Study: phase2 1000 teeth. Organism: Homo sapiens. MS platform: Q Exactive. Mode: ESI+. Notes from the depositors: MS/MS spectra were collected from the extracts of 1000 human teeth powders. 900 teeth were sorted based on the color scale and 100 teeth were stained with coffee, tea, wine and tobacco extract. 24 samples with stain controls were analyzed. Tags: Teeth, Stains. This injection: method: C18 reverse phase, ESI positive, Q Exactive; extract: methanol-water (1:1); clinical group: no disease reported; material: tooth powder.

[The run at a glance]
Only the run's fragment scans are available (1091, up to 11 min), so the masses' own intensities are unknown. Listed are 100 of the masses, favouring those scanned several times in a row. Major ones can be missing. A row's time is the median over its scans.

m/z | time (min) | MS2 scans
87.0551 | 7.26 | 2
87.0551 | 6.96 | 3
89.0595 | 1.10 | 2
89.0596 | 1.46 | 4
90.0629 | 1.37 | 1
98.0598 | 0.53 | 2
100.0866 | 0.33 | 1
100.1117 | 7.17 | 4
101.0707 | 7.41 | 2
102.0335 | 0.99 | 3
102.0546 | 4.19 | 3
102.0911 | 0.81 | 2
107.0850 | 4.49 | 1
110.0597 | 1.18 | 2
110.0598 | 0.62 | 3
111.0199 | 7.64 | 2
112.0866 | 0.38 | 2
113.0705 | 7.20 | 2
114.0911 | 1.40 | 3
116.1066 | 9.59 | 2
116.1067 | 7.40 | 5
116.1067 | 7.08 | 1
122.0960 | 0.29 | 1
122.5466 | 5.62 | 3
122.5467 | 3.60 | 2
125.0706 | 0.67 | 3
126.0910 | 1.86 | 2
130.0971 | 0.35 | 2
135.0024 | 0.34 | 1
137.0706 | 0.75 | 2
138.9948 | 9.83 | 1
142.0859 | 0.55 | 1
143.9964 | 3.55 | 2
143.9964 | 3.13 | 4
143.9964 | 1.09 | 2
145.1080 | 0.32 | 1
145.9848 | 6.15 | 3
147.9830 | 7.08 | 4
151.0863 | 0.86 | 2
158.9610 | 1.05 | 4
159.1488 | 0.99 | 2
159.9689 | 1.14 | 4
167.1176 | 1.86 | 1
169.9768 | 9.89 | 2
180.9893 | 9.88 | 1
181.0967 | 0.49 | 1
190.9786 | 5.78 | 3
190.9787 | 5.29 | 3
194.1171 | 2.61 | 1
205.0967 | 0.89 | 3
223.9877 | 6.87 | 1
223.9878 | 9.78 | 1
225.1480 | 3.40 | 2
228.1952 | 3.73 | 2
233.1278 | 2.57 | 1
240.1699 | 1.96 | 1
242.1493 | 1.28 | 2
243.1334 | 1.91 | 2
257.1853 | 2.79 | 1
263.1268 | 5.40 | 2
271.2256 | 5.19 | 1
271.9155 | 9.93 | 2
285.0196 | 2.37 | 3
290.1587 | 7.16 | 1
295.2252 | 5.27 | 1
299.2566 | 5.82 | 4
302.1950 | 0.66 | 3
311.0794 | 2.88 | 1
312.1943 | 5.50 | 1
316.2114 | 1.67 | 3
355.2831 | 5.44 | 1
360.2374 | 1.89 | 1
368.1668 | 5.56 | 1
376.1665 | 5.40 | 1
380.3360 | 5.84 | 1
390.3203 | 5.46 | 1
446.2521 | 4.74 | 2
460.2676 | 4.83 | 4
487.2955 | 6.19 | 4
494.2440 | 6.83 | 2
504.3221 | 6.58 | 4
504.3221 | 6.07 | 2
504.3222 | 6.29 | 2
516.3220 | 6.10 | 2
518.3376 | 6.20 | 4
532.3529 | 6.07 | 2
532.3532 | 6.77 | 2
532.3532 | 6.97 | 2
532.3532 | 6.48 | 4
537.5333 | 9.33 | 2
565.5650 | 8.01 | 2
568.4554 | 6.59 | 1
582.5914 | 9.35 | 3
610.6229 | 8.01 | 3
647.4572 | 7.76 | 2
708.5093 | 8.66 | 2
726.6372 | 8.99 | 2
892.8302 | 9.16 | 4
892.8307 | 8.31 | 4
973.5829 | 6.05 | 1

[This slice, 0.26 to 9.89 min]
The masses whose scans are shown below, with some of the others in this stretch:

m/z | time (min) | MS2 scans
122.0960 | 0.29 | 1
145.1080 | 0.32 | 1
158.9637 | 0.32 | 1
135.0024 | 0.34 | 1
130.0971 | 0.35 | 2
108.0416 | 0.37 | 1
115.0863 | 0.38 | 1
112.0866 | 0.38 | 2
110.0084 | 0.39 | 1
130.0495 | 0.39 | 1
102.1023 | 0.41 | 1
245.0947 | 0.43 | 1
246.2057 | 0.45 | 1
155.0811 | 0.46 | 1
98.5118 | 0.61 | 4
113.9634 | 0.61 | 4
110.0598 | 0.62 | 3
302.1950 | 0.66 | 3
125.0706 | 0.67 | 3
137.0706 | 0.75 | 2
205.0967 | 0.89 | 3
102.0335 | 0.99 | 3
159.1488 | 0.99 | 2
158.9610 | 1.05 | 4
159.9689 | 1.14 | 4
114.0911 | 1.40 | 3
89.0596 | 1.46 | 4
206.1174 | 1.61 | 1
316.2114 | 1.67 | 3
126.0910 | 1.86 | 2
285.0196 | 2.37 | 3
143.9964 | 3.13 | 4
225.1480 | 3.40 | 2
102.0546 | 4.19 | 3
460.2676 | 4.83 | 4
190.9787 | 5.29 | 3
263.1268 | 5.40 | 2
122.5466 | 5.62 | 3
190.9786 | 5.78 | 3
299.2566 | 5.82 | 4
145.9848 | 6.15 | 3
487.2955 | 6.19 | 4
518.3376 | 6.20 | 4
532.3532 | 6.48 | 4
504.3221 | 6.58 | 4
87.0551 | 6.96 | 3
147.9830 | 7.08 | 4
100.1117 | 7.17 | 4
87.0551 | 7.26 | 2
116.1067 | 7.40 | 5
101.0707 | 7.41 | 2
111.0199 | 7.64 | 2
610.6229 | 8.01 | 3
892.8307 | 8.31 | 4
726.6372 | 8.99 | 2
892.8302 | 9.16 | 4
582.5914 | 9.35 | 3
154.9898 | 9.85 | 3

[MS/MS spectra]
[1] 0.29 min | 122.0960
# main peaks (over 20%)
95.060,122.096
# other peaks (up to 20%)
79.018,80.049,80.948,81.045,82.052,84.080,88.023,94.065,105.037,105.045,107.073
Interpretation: Ion formula probably C8H12N+.

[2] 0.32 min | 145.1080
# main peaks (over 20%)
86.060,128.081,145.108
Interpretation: [M+H]+ of C5H12N4O, probably 4-guanidinobutanamide, NC(=O)CCCN=C(N)N. Estimated probability 0.86. Likely class: Carboxylic acids and derivatives.
Peak formulas, by exact mass:
86.060 C4H8NO+ (loss of CH5N3)
128.081 C5H10N3O+ (loss of NH3)
145.108 precursor
Chance of each structure for C5H12N4O [M+H]+:
4-guanidinobutanamide, NC(=O)CCCN=C(N)N 86%
4-(hydrazinylmethylideneamino)butanamide, NN=CNCCCC(N)=O 4%
something else 10%

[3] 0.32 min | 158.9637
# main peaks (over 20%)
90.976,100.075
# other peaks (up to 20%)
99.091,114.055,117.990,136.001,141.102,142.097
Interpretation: No confident match or formula.

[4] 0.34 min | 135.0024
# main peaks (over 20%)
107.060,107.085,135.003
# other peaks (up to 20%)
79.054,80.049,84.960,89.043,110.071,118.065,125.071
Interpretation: Not annotated.

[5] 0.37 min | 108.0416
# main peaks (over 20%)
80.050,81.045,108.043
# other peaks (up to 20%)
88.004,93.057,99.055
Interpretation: Unknown.

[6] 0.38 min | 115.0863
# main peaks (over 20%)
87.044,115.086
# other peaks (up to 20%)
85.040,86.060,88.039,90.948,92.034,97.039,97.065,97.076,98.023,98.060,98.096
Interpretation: Ion C5H11N2O+, likely [M+H]+ of C5H10N2O; structure open.

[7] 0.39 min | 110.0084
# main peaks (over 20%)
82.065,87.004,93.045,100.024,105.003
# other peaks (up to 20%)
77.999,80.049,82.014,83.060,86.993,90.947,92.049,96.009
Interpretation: Likely magnesium adduct ion: MgC3H4NO2+. Estimated probability 0.83.

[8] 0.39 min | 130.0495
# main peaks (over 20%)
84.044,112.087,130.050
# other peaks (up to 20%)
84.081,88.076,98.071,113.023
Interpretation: [M+H]+ of C5H7NO3, probably Pyroglutamic acid, O=C1CCC(C(=O)O)N1. Estimated probability 0.76. Likely class: Carboxylic acids and derivatives.
Peak formulas, by exact mass:
84.044 C4H6NO+ (loss of CH2O2)
130.050 precursor
Chance of each structure:
Pyroglutamic acid, O=C1CCC(C(=O)O)N1 as [M+H]+ 76%
glutamic acid, NC(CCC(=O)O)C(=O)O as [M+H-H2O]+ 5%
something else 19%

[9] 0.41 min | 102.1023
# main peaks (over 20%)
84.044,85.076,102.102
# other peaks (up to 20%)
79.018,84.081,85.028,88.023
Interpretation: Ion C4H12N3+, likely [M+H]+ of C4H11N3; structure open.

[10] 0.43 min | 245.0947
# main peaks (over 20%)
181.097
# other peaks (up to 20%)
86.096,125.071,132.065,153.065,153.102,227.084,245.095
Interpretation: Tentatively Cyclo(L-Pro-OMet), C[S+]([O-])CCC1NC(=O)C2CCCN2C1=O or a related isomer (C10H16N2O3S, [M+H]+). Estimated probability 0.61. Likely class: Carboxylic acids and derivatives.
Peak formulas, by exact mass:
125.071 C6H9N2O+ (loss of C4H8O2S)
132.065 C5H10NO3+ (loss of C5H7NS)
181.097 C9H13N2O2+ (loss of CH4OS)
227.084 C10H15N2O2S+ (loss of H2O)
245.095 precursor

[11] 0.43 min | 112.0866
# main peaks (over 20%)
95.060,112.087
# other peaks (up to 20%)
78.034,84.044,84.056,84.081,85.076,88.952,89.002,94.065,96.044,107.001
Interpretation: Ion C5H10N3+, likely [M+H]+ of C5H9N3; structure open.

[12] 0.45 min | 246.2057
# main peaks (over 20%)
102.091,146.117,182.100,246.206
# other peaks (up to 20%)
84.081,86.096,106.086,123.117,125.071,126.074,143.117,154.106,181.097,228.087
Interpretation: Composition C13H28NO3+; not identified further.

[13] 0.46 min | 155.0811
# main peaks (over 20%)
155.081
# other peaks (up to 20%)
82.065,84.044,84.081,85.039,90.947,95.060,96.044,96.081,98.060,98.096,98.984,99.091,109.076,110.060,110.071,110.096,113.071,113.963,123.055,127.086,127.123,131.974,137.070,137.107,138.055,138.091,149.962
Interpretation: Ion C7H11N2O2+, likely [M+H]+ of C7H10N2O2; structure open. Estimated probability 0.75.
Peak formulas, by exact mass:
82.065 C5H8N+ (loss of C2H3NO2)
84.044 C4H6NO+ (loss of C3H5NO)
84.081 C5H10N+ (loss of C2HNO2)
85.039 C3H5N2O+ (loss of C4H6O)
95.060 C5H7N2+ (loss of C2H4O2)
96.044 C5H6NO+ (loss of C2H5NO)
96.081 C6H10N+ (loss of CHNO2)
98.060 C5H8NO+ (loss of C2H3NO)
99.091 C5H11N2+ (loss of C2O2)
109.076 C6H9N2+ (loss of CH2O2)
110.060 C6H8NO+ (loss of CH3NO)
113.071 C5H9N2O+ (loss of C2H2O)
123.055 C6H7N2O+ (loss of CH4O)
127.086 C6H11N2O+ (loss of CO)
137.070 C7H9N2O+ (loss of H2O)
138.055 C7H8NO2+ (loss of NH3)
155.081 precursor
Chance of each structure for C7H10N2O2 [M+H]+:
Cyclo-prolylglycine, O=C1NCC(=O)N2CCCC12 49%
something else 51%

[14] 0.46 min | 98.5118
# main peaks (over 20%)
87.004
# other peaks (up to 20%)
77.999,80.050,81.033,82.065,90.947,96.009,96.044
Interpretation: No confident match or formula.

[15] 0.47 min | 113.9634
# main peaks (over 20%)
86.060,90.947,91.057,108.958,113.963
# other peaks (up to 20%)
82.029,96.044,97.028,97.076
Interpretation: Not annotated.

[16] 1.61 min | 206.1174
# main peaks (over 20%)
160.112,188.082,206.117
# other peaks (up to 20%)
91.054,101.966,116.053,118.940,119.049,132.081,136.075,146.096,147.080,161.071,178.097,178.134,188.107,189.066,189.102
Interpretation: Ion formula probably C12H16NO2+. Estimated probability 0.79.
Peak formulas, by exact mass:
91.054 C7H7+ (loss of C5H9NO2)
119.049 C8H7O+ (loss of C4H9NO)
132.081 C9H10N+ (loss of C3H6O2)
136.075 C8H10NO+ (loss of C4H6O)
146.096 C10H12N+ (loss of C2H4O2)
160.112 C11H14N+ (loss of CH2O2)
188.107 C12H14NO+ (loss of H2O)
206.117 precursor
Chance of each structure for C12H15NO2 [M+H]+:
Normeperidinicacid, O=C(O)C1(c2ccccc2)CCNCC1 11%
something else 89%

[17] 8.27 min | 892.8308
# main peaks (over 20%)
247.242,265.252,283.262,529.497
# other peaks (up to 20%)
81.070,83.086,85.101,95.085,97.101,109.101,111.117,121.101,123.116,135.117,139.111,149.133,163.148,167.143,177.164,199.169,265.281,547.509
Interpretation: Ion formula probably C56H110NO6+.
Peak formulas, by exact mass:
81.070 C6H9+
83.086 C6H11+
85.101 C6H13+
95.085 C7H11+
97.101 C7H13+
109.101 C8H13+
111.117 C8H15+
121.101 C9H13+
135.117 C10H15+
139.111 C9H15O+
149.133 C11H17+
163.148 C12H19+
247.242 C18H31+
265.252 C18H33O+
283.262 C18H35O2+
547.509 C36H67O3+

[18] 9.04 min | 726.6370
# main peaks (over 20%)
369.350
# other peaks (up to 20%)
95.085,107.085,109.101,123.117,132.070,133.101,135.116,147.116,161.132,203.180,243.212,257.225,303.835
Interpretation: Tentatively the lipid CE 20:2;O2 (C47H80O4, [M+NH4]+). Estimated probability 0.82.
Peak formulas, by exact mass:
95.085 C7H11+
107.085 C8H11+
109.101 C8H13+
133.101 C10H13+
135.116 C10H15+
147.116 C11H15+
161.132 C12H17+
257.225 C19H29+
369.350 C27H45+

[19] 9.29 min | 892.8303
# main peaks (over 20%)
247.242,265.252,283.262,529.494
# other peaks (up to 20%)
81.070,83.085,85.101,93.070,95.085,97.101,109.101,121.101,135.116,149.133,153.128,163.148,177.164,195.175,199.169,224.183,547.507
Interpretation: Ion formula probably C56H110NO6+.
Peak formulas, by exact mass:
81.070 C6H9+
83.085 C6H11+
95.085 C7H11+
97.101 C7H13+
109.101 C8H13+
121.101 C9H13+
135.116 C10H15+
149.133 C11H17+
163.148 C12H19+
177.164 C13H21+
247.242 C18H31+
265.252 C18H33O+
283.262 C18H35O2+
547.507 C36H67O3+

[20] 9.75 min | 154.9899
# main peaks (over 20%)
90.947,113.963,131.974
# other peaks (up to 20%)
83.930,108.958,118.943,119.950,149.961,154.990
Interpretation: Likely inorganic or metal-containing ion. Estimated probability 0.80.

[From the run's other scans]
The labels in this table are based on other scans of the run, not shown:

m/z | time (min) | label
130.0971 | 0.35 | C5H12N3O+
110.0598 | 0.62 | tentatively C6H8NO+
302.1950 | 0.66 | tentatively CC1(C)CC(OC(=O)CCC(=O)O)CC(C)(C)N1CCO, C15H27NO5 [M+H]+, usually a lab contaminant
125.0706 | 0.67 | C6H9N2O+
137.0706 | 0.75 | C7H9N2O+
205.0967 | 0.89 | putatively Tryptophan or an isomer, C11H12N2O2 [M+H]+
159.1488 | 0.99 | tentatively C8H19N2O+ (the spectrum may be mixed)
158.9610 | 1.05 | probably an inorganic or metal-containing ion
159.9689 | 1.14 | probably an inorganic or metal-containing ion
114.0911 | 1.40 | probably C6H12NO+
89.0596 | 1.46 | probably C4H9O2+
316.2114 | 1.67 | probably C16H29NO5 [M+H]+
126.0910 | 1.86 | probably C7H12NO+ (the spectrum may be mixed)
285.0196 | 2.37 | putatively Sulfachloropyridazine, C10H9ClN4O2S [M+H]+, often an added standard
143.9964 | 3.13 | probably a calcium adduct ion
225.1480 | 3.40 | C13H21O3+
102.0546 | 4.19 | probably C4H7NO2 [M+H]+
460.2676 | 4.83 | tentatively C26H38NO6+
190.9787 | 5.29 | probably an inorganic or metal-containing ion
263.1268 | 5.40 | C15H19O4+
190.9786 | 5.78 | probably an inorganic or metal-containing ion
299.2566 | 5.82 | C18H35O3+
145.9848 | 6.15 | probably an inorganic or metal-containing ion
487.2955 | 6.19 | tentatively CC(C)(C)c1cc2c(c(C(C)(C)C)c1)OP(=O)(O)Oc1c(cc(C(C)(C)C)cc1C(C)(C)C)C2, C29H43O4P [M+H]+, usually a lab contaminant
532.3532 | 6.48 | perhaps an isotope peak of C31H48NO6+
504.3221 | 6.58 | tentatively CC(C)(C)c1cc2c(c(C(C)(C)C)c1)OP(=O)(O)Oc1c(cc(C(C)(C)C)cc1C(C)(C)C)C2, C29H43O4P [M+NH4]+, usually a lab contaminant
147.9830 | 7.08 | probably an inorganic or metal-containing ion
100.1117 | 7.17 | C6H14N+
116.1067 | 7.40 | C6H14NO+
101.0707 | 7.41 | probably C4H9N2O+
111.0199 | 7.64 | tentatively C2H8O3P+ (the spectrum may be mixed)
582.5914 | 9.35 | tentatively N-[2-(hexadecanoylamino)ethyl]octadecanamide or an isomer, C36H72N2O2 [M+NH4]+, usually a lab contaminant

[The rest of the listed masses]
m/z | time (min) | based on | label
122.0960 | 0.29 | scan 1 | tentatively C8H12N+
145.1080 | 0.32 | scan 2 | likely 4-guanidinobutanamide, C5H12N4O [M+H]+
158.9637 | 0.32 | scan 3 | not assigned
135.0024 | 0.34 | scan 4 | not assigned
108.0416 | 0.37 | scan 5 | not assigned
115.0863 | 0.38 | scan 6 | probably C5H10N2O [M+H]+
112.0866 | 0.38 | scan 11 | probably C5H9N3 [M+H]+
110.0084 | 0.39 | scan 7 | probably a magnesium adduct ion
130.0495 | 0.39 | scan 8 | likely Pyroglutamic acid, C5H7NO3 [M+H]+
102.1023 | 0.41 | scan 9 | probably C4H11N3 [M+H]+
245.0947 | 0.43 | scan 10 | tentatively Cyclo(L-Pro-OMet) or an isomer, C10H16N2O3S [M+H]+
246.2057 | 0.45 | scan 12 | probably C13H28NO3+
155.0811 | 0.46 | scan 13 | probably C7H10N2O2 [M+H]+
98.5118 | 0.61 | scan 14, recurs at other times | not assigned (perhaps background, or a peak's tail)
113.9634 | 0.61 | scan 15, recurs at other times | not assigned (perhaps background, or a peak's tail)
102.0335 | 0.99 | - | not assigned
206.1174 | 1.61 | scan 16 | tentatively C12H16NO2+
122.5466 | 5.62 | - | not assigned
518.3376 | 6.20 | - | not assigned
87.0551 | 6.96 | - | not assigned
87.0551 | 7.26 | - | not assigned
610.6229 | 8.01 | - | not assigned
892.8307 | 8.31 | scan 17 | tentatively C56H110NO6+
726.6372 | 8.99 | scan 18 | tentatively CE 20:2;O2, C47H80O4 [M+NH4]+
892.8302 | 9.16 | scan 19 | tentatively C56H110NO6+
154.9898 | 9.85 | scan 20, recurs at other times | probably an inorganic or metal-containing ion (perhaps background, or a peak's tail)